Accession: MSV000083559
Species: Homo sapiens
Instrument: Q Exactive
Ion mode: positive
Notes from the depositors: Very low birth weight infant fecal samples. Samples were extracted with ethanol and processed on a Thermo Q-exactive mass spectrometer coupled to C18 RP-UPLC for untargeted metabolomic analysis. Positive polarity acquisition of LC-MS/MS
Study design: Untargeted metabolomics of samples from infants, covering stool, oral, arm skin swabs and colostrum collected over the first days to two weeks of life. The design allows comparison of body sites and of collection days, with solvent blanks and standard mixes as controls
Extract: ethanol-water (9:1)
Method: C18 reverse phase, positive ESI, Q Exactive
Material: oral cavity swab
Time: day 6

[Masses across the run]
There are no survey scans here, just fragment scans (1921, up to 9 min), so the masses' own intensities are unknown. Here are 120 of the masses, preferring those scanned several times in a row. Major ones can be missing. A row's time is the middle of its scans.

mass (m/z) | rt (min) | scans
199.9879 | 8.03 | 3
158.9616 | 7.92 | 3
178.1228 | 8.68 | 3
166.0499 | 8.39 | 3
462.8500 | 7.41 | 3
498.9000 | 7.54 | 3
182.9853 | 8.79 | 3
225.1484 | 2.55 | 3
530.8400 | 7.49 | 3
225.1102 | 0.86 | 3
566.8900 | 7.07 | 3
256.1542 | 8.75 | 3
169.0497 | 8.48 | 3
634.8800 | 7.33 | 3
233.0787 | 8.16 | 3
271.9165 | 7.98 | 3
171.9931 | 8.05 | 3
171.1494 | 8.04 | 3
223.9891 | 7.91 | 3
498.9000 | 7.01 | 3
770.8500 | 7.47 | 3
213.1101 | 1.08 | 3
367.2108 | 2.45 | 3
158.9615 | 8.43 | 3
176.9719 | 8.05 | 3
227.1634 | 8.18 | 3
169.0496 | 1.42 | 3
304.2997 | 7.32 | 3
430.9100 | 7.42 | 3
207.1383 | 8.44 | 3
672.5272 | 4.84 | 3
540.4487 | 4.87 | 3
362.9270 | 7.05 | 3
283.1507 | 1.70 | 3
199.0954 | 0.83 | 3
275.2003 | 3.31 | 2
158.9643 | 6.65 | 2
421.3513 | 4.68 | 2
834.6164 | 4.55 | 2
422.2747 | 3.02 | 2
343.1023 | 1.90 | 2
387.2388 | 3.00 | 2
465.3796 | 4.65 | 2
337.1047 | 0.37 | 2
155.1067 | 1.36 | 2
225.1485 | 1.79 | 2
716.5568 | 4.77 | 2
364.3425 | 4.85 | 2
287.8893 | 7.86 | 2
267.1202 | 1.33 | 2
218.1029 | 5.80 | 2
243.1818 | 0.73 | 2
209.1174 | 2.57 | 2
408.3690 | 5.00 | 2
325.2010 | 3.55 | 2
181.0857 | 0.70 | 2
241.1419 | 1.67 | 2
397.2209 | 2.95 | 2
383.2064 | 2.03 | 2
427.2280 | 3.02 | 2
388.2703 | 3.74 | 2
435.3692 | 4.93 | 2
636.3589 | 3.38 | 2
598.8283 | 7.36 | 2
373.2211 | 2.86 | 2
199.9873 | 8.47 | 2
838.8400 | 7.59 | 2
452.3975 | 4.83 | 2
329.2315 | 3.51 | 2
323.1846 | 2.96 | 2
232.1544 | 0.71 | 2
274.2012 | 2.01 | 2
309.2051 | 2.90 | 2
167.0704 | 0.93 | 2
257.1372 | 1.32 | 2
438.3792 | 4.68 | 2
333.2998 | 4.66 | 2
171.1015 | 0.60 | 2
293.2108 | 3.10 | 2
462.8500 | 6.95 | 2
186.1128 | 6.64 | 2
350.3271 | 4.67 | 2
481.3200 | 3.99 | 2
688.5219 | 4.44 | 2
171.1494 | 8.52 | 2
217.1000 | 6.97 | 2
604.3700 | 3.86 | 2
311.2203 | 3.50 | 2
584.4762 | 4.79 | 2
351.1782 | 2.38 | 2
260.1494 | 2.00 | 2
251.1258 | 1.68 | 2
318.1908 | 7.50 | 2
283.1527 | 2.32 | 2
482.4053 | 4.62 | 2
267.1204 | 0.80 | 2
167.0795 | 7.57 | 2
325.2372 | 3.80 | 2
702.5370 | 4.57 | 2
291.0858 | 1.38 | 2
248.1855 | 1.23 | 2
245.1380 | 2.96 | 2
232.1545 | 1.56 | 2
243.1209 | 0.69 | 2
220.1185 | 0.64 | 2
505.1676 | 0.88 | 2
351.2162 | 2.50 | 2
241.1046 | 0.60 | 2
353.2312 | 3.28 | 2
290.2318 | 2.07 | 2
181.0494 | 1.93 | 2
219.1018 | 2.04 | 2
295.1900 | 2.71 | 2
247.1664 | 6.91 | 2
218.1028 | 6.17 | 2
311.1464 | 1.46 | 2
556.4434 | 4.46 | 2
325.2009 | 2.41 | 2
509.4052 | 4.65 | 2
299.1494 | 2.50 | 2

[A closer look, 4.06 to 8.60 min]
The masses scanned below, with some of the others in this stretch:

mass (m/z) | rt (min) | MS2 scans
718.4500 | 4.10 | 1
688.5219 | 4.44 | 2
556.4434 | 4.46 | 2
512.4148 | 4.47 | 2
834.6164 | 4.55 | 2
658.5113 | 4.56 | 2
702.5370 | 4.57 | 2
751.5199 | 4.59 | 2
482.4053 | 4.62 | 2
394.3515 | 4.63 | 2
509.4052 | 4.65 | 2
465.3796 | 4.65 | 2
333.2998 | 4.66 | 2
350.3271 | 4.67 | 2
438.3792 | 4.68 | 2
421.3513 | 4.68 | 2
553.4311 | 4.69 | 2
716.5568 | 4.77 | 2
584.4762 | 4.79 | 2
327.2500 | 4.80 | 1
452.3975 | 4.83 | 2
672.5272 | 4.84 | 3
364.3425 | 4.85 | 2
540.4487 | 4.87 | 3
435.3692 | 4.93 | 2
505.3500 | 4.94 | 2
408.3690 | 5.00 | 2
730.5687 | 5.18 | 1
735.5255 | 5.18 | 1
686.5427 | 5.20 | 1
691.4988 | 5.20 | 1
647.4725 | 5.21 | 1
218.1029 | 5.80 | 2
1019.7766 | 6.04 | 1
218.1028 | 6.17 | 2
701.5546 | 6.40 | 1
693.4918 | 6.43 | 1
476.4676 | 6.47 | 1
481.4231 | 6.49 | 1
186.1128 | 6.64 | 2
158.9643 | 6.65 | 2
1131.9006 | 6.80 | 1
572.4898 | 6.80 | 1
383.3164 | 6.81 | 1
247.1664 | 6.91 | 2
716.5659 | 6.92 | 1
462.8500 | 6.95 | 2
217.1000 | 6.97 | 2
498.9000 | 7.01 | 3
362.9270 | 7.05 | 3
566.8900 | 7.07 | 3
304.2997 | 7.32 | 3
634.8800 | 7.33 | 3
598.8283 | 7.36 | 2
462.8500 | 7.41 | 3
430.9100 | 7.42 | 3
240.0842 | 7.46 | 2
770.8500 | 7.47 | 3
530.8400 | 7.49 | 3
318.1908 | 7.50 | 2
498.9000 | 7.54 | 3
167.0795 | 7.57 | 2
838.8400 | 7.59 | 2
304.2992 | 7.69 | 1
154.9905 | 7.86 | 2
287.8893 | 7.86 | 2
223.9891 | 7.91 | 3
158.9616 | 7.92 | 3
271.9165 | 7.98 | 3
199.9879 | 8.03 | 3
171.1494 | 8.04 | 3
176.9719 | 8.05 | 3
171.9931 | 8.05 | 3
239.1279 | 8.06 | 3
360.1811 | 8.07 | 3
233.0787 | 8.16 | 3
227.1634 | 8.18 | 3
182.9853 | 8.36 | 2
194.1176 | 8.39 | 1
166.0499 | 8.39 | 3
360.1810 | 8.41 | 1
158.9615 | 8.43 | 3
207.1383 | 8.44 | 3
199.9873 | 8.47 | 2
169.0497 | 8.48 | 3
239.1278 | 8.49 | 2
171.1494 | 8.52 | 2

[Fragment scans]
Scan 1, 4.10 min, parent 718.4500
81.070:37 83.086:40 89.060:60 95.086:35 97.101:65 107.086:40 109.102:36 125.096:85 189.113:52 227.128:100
Fragments with one fitting formula: 125.096 C8H13O+, 109.102 C8H13+, 107.086 C8H11+, 97.101 C7H13+, 95.086 C7H11+, 89.060 C4H9O2+, 83.086 C6H11+, 81.070 C6H9+. Formula candidates: C33H69NO13P+, score 0.15; C38H65NNaO10+, score 0.08; C40H64NO10+, score 0.08.

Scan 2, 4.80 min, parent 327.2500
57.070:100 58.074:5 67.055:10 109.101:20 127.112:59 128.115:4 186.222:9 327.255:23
Fragments with one fitting formula: 127.112 C8H15O+, 109.101 C8H13+, 67.055 C5H7+, 57.070 C4H9+.

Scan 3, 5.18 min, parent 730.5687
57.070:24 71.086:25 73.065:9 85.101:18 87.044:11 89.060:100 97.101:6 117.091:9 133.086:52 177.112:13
Tentatively CCCCCCCCCCCCCCCOCCOCCOCCOCCOCCOCCOCCOCCOCCOCCOCCO or a related isomer (C37H76O12, [M+NH4]+).
Assigned peaks:
177.112: C8H17O4+
133.086: C6H13O3+
117.091: C6H13O2+
97.101: C7H13+
89.060: C4H9O2+
87.044: C4H7O2+
85.101: C6H13+
73.065: C4H9O+
71.086: C5H11+
57.070: C4H9+

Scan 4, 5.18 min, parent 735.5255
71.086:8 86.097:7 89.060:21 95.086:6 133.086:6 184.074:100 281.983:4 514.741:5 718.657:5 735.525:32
Elutes with scan 3, and together they fit one molecule, C37H76O12, as [M+NH4]+ there and [M+Na]+ here. Without that clue: Fragments with one fitting formula: 133.086 C6H13O3+, 95.086 C7H11+, 89.060 C4H9O2+, 86.097 C5H12N+, 71.086 C5H11+.

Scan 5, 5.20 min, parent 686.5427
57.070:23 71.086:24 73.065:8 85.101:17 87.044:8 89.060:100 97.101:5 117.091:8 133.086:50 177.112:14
Tentatively CCCCCCCCCCCCCCCOCCOCCOCCOCCOCCOCCOCCOCCOCCOCCO or a related isomer (C35H72O11, [M+NH4]+). Class: Organooxygen compounds.
Assigned peaks:
177.112: C8H17O4+
133.086: C6H13O3+
117.091: C6H13O2+
97.101: C7H13+
89.060: C4H9O2+
87.044: C4H7O2+
85.101: C6H13+
73.065: C4H9O+
71.086: C5H11+
57.070: C4H9+
Chance of each structure for C35H72O11 [M+NH4]+:
CCCCCCCCCCCCCCCOCCOCCOCCOCCOCCOCCOCCOCCOCCOCCO, p=0.40
something else, p=0.60

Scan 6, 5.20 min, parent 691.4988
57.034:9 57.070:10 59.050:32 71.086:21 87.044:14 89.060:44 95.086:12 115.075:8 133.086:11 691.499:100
Appears at about the same time as scan 5, and together they fit one molecule, C35H72O11, as [M+NH4]+ there and [M+Na]+ here. So this ion is probably C35H72NaO11+.
Assigned peaks:
691.499: C35H72NaO11+ precursor
133.086: C6H13O3+
115.075: C6H11O2+
95.086: C7H11+
89.060: C4H9O2+
87.044: C4H7O2+
71.086: C5H11+
59.050: C3H7O+
57.070: C4H9+
57.034: C3H5O+

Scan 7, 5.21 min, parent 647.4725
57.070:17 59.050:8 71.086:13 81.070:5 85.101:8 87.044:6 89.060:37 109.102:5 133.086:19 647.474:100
Likely formula C33H68O10 ([M+Na]+, ion C33H68NaO10+). Another ion of the same compound would help confirm this.
Assigned peaks:
647.474: C33H68NaO10+ precursor
133.086: C6H13O3+
109.102: C8H13+
89.060: C4H9O2+
87.044: C4H7O2+
85.101: C6H13+
81.070: C6H9+
71.086: C5H11+
59.050: C3H7O+
57.070: C4H9+

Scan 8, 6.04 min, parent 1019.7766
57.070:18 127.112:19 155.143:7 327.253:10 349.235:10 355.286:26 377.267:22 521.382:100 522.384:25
The ion is C58H108NaO12+. Much of the strong signal is not assigned to this ion.

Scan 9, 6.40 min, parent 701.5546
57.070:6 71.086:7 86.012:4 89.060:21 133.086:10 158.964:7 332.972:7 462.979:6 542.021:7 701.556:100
Likely formula C38H78O9 ([M+Na]+, ion C38H78NaO9+). Another ion of the same compound would help confirm this.
Assigned peaks:
701.556: C38H78NaO9+ precursor
71.086: C5H11+
57.070: C4H9+

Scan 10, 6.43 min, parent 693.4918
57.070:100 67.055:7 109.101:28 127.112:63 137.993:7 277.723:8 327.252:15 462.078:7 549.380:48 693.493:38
Tentatively CCCCCCCC(=O)OCC(COCC(COC(=O)CCCCCCC)OC(=O)CCCCCCC)OC(=O)CCCCCCC (C38H70O9, [M+Na]+).
Assigned peaks:
693.493: C38H70NaO9+ precursor
127.112: C8H15O+
109.101: C8H13+
67.055: C5H7+
57.070: C4H9+
Chance of each structure for C38H70O9 [M+Na]+:
CCCCCCCC(=O)OCC(COCC(COC(=O)CCCCCCC)OC(=O)CCCCCCC)OC(=O)CCCCCCC, p=0.65
something else, p=0.35

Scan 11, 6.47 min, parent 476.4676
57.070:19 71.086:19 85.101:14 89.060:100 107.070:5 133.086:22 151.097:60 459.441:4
Tentatively 2-[2-(2-docosoxyethoxy)ethoxy]ethanol, CCCCCCCCCCCCCCCCCCCCCCOCCOCCOCCO or a related isomer (C28H58O4, [M+NH4]+). Class: Organooxygen compounds.
Assigned peaks:
459.441: C28H59O4+ loss of NH3
151.097: C6H15O4+
107.070: C4H11O3+
85.101: C6H13+
71.086: C5H11+
57.070: C4H9+

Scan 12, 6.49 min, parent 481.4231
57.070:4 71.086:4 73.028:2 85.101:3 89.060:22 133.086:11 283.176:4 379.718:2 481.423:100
Appears at about the same time as scan 11, and the two masses fit one molecule, C28H58O4, as [M+NH4]+ there and [M+Na]+ here. The ion is then C28H58NaO4+.
Assigned peaks:
481.423: C28H58NaO4+ precursor
85.101: C6H13+
73.028: C3H5O2+
71.086: C5H11+
57.070: C4H9+
Chance of each structure for C28H58O4 [M+Na]+:
2-[2-(2-docosoxyethoxy)ethoxy]ethanol, CCCCCCCCCCCCCCCCCCCCCCOCCOCCOCCO, p=0.44
1-[2-[2-(2-decoxyethoxy)ethoxy]ethoxy]dodecane, CCCCCCCCCCCCOCCOCCOCCOCCCCCCCCCC, p=0.04
something else, p=0.52

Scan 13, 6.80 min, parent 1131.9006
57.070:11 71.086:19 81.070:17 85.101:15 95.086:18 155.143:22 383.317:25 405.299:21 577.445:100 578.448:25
The ion is C66H124NaO12+. Another ion of the same compound would help confirm this.
Assigned peaks:
383.317: C23H43O4+
155.143: C10H19O+
95.086: C7H11+
85.101: C6H13+
81.070: C6H9+
71.086: C5H11+
57.070: C4H9+

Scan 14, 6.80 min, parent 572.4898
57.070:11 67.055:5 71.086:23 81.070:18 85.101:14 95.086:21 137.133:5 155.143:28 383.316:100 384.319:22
triacylglycerol; TG 30:0; C33H62O6; [M+NH4]+.
Assigned peaks:
383.316: C23H43O4+
155.143: C10H19O+
137.133: C10H17+
95.086: C7H11+
85.101: C6H13+
81.070: C6H9+
71.086: C5H11+
67.055: C5H7+
57.070: C4H9+

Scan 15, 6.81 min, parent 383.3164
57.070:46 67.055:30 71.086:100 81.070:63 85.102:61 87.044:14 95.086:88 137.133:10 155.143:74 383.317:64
Ion formula probably C23H43O4+.
Assigned peaks:
383.317: C23H43O4+ precursor
155.143: C10H19O+
137.133: C10H17+
95.086: C7H11+
87.044: C4H7O2+
85.102: C6H13+
81.070: C6H9+
71.086: C5H11+
67.055: C5H7+
57.070: C4H9+

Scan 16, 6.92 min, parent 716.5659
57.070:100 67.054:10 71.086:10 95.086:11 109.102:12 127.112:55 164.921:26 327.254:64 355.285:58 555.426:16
Likely formula C40H74O9 ([M+NH4]+, ion C40H78NO9+).
Assigned peaks:
555.426: C32H59O7+
355.285: C21H39O4+
327.254: C19H35O4+
127.112: C8H15O+
109.102: C8H13+
95.086: C7H11+
71.086: C5H11+
67.054: C5H7+
57.070: C4H9+
Chance of each structure for C40H74O9 [M+NH4]+:
CCCCCCCCCC(=O)OC(COCC(COC(=O)CCCCCCC)OC(=O)CCCCCCC)COC(=O)CCCCCCC (in silico), p=0.07
CCCCCCCCCC(=O)OCC(COCC(COC(=O)CCCCCCC)OC(=O)CCCCCCC)OC(=O)CCCCCCC (in silico), p=0.06
something else, p=0.87

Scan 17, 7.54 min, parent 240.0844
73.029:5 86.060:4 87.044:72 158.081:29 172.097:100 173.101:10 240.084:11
The ion is C9H15NNaO5+. Another ion of the same compound would help confirm this.
Assigned peaks:
240.084: C9H15NNaO5+ precursor
172.097: C8H14NO3+ loss of CHNaO2
158.081: C7H12NO3+ loss of C2H3NaO2
87.044: C4H7O2+
86.060: C4H8NO+
73.029: C3H5O2+

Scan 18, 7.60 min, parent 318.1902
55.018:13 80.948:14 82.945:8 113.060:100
Likely formula C15H24O6 ([M+NH4]+, ion C15H28NO6+).
Assigned peaks:
113.060: C6H9O2+
55.018: C3H3O+
Chance of each structure for C15H24O6 [M+NH4]+:
2-[2-(2-prop-2-enoyloxypropoxy)propoxy]propyl prop-2-enoate, C=CC(=O)OCC(C)OCC(C)OCC(C)OC(=O)C=C, p=0.40
C=CC(=O)OCC(C)OCC(C)OC(C)COC(=O)C=C, p=0.13
C=CC(=O)OC(C)COCC(C)OCC(C)OC(=O)C=C, p=0.08
C=CC(=O)OCC(C)OC(C)COCC(C)OC(=O)C=C, p=0.03
3-[3-(3-prop-2-enoyloxypropoxy)propoxy]propyl prop-2-enoate, C=CC(=O)OCCCOCCCOCCCOC(=O)C=C, p=0.03
something else, p=0.33

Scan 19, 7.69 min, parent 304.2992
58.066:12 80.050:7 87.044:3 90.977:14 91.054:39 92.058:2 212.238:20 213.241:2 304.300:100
Benzododecinium, CCCCCCCCCCCC[N+](C)(C)Cc1ccccc1 or a close isomer (C21H38N, [M]+).
Assigned peaks:
304.300: C21H38N+ precursor
212.238: C14H30N+ loss of C7H8
91.054: C7H7+
80.050: C5H6N+
58.066: C3H8N+
Chance of each structure for C21H38N [M]+:
Benzododecinium, CCCCCCCCCCCC[N+](C)(C)Cc1ccccc1, p=0.46
something else, p=0.54

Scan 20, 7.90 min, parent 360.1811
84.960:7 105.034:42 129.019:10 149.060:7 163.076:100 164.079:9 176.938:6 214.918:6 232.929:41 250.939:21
The ion is C20H26NO5+.
Assigned peaks:
163.076: C10H11O2+
149.060: C9H9O2+
129.019: C5H5O4+
105.034: C7H5O+

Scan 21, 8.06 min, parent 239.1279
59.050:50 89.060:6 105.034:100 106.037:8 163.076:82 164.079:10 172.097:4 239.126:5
Likely formula C13H18O4 ([M+H]+, ion C13H19O4+).
Assigned peaks:
239.126: C13H19O4+ precursor
163.076: C10H11O2+ loss of C3H8O2
105.034: C7H5O+
89.060: C4H9O2+
59.050: C3H7O+
Chance of each structure for C13H18O4 [M+H]+:
2-[2-(2-methoxyethoxy)ethoxy]-1-phenylethanone, COCCOCCOCC(=O)c1ccccc1, p=0.14
1-(2-hydroxypropoxy)propan-2-yl benzoate, CC(O)COCC(C)OC(=O)c1ccccc1, p=0.09
something else, p=0.77

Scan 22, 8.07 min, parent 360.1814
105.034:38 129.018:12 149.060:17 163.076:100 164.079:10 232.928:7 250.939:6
Likely formula C20H22O5 ([M+NH4]+, ion C20H26NO5+).
Assigned peaks:
163.076: C10H11O2+
149.060: C9H9O2+
129.018: C5H5O4+
105.034: C7H5O+

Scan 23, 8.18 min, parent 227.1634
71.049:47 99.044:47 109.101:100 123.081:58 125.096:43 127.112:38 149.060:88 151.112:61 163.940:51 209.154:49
Likely formula C13H22O3 ([M+H]+, ion C13H23O3+).
Assigned peaks:
209.154: C13H21O2+ loss of H2O
151.112: C10H15O+ loss of C3H8O2
127.112: C8H15O+
125.096: C8H13O+
109.101: C8H13+
99.044: C5H7O2+
71.049: C4H7O+

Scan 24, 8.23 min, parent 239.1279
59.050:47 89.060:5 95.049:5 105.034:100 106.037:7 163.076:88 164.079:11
Likely formula C13H18O4 ([M+H]+, ion C13H19O4+).
Assigned peaks:
163.076: C10H11O2+ loss of C3H8O2
105.034: C7H5O+
95.049: C6H7O+
89.060: C4H9O2+
59.050: C3H7O+
Chance of each structure for C13H18O4 [M+H]+:
2-[2-(2-methoxyethoxy)ethoxy]-1-phenylethanone, COCCOCCOCC(=O)c1ccccc1, p=0.14
1-(2-hydroxypropoxy)propan-2-yl benzoate, CC(O)COCC(C)OC(=O)c1ccccc1, p=0.09
something else, p=0.77

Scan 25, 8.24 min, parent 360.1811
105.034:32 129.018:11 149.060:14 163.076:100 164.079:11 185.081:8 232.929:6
Likely formula C20H22O5 ([M+NH4]+, ion C20H26NO5+).
Assigned peaks:
185.081: C9H13O4+
163.076: C10H11O2+
149.060: C9H9O2+
129.018: C5H5O4+
105.034: C7H5O+

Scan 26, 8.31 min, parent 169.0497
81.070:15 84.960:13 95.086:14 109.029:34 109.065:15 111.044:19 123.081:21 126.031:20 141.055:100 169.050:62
Likely formula C8H8O4 ([M+H]+, ion C8H9O4+).
Assigned peaks:
169.050: C8H9O4+ precursor
141.055: C7H9O3+ loss of CO
126.031: C6H6O3+•
111.044: C6H7O2+ loss of C2H2O2
109.029: C6H5O2+ loss of C2H4O2
81.070: C6H9+ loss of C2O4
Chance of each structure for C8H8O4 [M+H]+:
2,6-Dimethoxyquinone, COC1=CC(=O)C=C(OC)C1=O, p=0.18
2,5-Dimethoxy-1,4-benzoquinone, COC1=CC(=O)C(OC)=CC1=O, p=0.14
4,5-dimethoxycyclohexa-3,5-diene-1,2-dione, COC1=CC(=O)C(=O)C=C1OC, p=0.05
3,5-dimethoxycyclohexa-3,5-diene-1,2-dione, COC1=CC(=O)C(=O)C(OC)=C1, p=0.04
something else, p=0.59

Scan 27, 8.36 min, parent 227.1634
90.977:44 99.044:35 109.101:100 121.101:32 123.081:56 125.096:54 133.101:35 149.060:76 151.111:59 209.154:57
Likely formula C13H22O3 ([M+H]+, ion C13H23O3+).
Assigned peaks:
209.154: C13H21O2+ loss of H2O
151.111: C10H15O+ loss of C3H8O2
133.101: C10H13+
125.096: C8H13O+
121.101: C9H13+
109.101: C8H13+
99.044: C5H7O2+

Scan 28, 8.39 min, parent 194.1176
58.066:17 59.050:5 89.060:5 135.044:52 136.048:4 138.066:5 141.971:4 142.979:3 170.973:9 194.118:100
The ion is C11H16NO2+.
Assigned peaks:
194.118: C11H16NO2+ precursor
135.044: C8H7O2+ loss of C3H9N
59.050: C3H7O+
58.066: C3H8N+
Chance of each structure:
4-[2-(methylamino)propyl]benzoic acid, CNC(C)Cc1ccc(C(=O)O)cc1 as [M+H]+, p=0.06
3,4-Methylenedioxy-N-methylamphetamine (MDMA), CNC(C)Cc1ccc2c(c1)OCO2 as [M+H]+, p=0.06
(4-carboxyphenyl)methyl-trimethylazanium, C[N+](C)(C)Cc1ccc(C(=O)O)cc1 as [M]+, p=0.05
something else, p=0.83

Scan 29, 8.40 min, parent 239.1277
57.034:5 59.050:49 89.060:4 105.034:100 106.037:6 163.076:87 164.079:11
Likely formula C13H18O4 ([M+H]+, ion C13H19O4+).
Assigned peaks:
163.076: C10H11O2+ loss of C3H8O2
105.034: C7H5O+
89.060: C4H9O2+
59.050: C3H7O+
57.034: C3H5O+
Chance of each structure for C13H18O4 [M+H]+:
2-[2-(2-methoxyethoxy)ethoxy]-1-phenylethanone, COCCOCCOCC(=O)c1ccccc1, p=0.14
1-(2-hydroxypropoxy)propan-2-yl benzoate, CC(O)COCC(C)OC(=O)c1ccccc1, p=0.09
something else, p=0.77

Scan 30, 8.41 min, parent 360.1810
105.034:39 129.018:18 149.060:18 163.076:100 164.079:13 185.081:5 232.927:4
Likely formula C20H22O5 ([M+NH4]+, ion C20H26NO5+).
Assigned peaks:
185.081: C9H13O4+
163.076: C10H11O2+
149.060: C9H9O2+
129.018: C5H5O4+
105.034: C7H5O+

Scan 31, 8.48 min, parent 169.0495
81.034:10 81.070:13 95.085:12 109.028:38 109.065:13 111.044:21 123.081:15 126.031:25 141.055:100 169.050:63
The ion is C8H9O4+.
Assigned peaks:
169.050: C8H9O4+ precursor
141.055: C7H9O3+ loss of CO
126.031: C6H6O3+•
111.044: C6H7O2+ loss of C2H2O2
109.028: C6H5O2+ loss of C2H4O2
81.070: C6H9+ loss of C2O4
81.034: C5H5O+ loss of C3H4O3

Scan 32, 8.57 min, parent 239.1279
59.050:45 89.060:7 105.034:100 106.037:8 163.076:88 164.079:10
Likely formula C13H18O4 ([M+H]+, ion C13H19O4+).
Assigned peaks:
163.076: C10H11O2+ loss of C3H8O2
105.034: C7H5O+
89.060: C4H9O2+
59.050: C3H7O+
Chance of each structure for C13H18O4 [M+H]+:
2-[2-(2-methoxyethoxy)ethoxy]-1-phenylethanone, COCCOCCOCC(=O)c1ccccc1, p=0.14
1-(2-hydroxypropoxy)propan-2-yl benzoate, CC(O)COCC(C)OC(=O)c1ccccc1, p=0.09
something else, p=0.77

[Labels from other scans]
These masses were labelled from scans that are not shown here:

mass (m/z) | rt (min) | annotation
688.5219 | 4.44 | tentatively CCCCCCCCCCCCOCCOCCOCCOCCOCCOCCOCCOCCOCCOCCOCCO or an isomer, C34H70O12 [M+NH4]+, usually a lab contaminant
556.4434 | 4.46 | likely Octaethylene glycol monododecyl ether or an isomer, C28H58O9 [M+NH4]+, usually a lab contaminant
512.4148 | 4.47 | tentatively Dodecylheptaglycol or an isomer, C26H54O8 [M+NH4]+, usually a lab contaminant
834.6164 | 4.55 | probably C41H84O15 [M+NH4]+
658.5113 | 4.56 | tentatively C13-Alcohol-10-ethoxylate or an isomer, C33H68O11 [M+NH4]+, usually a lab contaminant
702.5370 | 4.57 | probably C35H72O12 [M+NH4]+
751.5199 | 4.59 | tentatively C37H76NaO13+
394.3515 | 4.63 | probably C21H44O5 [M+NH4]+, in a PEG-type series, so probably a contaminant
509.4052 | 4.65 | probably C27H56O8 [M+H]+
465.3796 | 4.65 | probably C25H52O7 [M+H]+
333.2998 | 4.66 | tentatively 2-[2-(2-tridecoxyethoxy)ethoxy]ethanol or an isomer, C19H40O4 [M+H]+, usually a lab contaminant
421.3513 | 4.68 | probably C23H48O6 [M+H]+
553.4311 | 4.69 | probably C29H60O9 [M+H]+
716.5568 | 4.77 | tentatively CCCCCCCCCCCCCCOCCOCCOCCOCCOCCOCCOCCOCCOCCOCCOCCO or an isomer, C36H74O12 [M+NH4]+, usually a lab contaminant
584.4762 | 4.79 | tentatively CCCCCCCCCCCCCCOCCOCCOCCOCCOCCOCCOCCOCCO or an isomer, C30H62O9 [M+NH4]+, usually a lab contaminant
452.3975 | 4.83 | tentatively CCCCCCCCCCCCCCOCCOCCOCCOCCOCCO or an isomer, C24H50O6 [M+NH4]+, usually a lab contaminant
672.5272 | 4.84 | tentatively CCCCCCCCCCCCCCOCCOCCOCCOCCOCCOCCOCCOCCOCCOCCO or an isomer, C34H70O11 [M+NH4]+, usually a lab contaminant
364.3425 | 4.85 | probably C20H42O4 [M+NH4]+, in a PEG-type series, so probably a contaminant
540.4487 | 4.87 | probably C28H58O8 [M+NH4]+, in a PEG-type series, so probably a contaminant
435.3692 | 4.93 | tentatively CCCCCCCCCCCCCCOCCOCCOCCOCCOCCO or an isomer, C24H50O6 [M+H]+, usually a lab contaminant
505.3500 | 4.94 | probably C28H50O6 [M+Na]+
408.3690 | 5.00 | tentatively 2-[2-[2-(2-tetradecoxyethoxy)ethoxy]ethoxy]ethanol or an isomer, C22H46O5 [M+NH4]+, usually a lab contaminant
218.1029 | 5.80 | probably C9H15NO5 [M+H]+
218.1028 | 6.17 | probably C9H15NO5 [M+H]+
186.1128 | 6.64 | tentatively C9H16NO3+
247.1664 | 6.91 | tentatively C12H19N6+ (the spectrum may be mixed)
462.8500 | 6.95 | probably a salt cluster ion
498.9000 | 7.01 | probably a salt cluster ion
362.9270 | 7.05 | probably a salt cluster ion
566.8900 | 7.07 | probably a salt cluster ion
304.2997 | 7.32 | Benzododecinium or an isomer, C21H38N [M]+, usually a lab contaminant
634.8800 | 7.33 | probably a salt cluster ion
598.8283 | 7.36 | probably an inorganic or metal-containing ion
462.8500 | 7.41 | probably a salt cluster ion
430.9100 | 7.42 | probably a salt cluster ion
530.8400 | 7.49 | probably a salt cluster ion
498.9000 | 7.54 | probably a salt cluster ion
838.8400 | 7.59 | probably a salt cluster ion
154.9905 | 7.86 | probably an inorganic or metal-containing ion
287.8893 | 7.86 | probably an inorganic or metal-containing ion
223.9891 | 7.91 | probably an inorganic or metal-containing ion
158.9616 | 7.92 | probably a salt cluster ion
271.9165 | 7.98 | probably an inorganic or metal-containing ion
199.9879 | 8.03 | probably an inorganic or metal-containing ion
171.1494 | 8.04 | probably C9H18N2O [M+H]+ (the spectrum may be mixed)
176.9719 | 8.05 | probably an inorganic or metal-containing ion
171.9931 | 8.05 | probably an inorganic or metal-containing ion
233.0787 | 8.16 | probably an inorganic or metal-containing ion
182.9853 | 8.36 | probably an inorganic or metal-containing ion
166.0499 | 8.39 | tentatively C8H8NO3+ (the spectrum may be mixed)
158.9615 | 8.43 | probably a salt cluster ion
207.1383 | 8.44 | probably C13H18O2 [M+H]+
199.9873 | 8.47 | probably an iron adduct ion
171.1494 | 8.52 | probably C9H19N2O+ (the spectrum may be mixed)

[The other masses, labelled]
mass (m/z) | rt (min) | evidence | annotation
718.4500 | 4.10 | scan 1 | not assigned
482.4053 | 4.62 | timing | probably [M+NH4]+ of the molecule that gives 465.3796 (C25H52O7)
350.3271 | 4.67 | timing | probably [M+NH4]+ of the molecule that gives 333.2998 (tentatively 2-[2-(2-tridecoxyethoxy)ethoxy]ethanol or an isomer), usually a lab contaminant
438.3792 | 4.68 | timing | probably [M+NH4]+ of the molecule that gives 421.3513 (C23H48O6)
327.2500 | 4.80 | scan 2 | not assigned
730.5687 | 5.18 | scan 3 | tentatively CCCCCCCCCCCCCCCOCCOCCOCCOCCOCCOCCOCCOCCOCCOCCOCCO or an isomer, C37H76O12 [M+NH4]+, usually a lab contaminant
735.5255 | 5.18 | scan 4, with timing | probably [M+Na]+ of the molecule that gives 730.5687 (C37H76O12), usually a lab contaminant
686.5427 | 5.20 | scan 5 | tentatively CCCCCCCCCCCCCCCOCCOCCOCCOCCOCCOCCOCCOCCOCCOCCO or an isomer, C35H72O11 [M+NH4]+, usually a lab contaminant
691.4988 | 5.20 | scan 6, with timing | probably [M+Na]+ of the molecule that gives 686.5427 (C35H72O11), usually a lab contaminant
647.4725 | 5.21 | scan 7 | probably C33H68O10 [M+Na]+
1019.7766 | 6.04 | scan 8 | probably C58H108NaO12+ (the spectrum may be mixed)
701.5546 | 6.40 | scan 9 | probably C38H78O9 [M+Na]+
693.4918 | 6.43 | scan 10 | tentatively CCCCCCCC(=O)OCC(COCC(COC(=O)CCCCCCC)OC(=O)CCCCCCC)OC(=O)CCCCCCC, C38H70O9 [M+Na]+, usually a lab contaminant
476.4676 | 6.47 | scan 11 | tentatively 2-[2-(2-docosoxyethoxy)ethoxy]ethanol or an isomer, C28H58O4 [M+NH4]+, usually a lab contaminant
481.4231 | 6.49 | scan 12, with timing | probably [M+Na]+ of the molecule that gives 476.4676 (tentatively 2-[2-(2-docosoxyethoxy)ethoxy]ethanol or an isomer), usually a lab contaminant
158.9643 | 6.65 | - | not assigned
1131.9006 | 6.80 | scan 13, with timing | probably [2M+Na]+ of the molecule that gives 572.4898 (TG 30:0)
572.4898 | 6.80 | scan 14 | TG 30:0, C33H62O6 [M+NH4]+
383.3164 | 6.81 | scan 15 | tentatively C23H43O4+
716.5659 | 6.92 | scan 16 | probably C40H74O9 [M+NH4]+
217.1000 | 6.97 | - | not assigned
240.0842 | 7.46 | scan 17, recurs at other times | probably C9H15NNaO5+ (perhaps background, or a peak's tail)
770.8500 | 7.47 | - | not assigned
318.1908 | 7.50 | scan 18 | probably C15H24O6 [M+NH4]+
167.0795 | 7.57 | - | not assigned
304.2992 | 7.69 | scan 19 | Benzododecinium or an isomer, C21H38N [M]+, usually a lab contaminant
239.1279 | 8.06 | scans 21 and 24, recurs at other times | probably C13H18O4 [M+H]+ (perhaps background, or a peak's tail)
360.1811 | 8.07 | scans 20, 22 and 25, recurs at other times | probably C20H22O5 [M+NH4]+ (perhaps background, or a peak's tail)
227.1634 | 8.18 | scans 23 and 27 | probably C13H22O3 [M+H]+
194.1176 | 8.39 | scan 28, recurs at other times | C11H16NO2+ (perhaps background, or a peak's tail)
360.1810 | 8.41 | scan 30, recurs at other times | probably C20H22O5 [M+NH4]+ (perhaps background, or a peak's tail)
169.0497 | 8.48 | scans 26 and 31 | probably C8H8O4 [M+H]+
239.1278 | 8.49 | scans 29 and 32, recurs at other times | probably C13H18O4 [M+H]+ (perhaps background, or a peak's tail)

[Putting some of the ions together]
- At 4.65 min, 2 masses probably come from one molecule, C25H52O7: 465.3796 [M+H]+ and 482.4053 [M+NH4]+.
- At 4.66 min, 2 masses probably come from one molecule, tentatively 2-[2-(2-tridecoxyethoxy)ethoxy]ethanol or an isomer (C19H40O4), usually a lab contaminant: 333.2998 [M+H]+ and 350.3271 [M+NH4]+.
- At 4.68 min, 2 masses probably come from one molecule, C23H48O6: 421.3513 [M+H]+ and 438.3792 [M+NH4]+.
- At 5.18 min, 2 masses probably come from one molecule, tentatively CCCCCCCCCCCCCCCOCCOCCOCCOCCOCCOCCOCCOCCOCCOCCOCCO or an isomer (C37H76O12), usually a lab contaminant: 730.5687 [M+NH4]+ and 735.5255 [M+Na]+.
- At 5.20 min, 2 masses probably come from one molecule, tentatively CCCCCCCCCCCCCCCOCCOCCOCCOCCOCCOCCOCCOCCOCCOCCO or an isomer (C35H72O11), usually a lab contaminant: 686.5427 [M+NH4]+ and 691.4988 [M+Na]+.
- At 6.47 min, 2 masses probably come from one molecule, tentatively 2-[2-(2-docosoxyethoxy)ethoxy]ethanol or an isomer (C28H58O4), usually a lab contaminant: 476.4676 [M+NH4]+ and 481.4231 [M+Na]+.
- At 6.80 min, 2 masses probably come from one molecule, TG 30:0 (C33H62O6): 572.4898 [M+NH4]+ and 1131.9006 [2M+Na]+.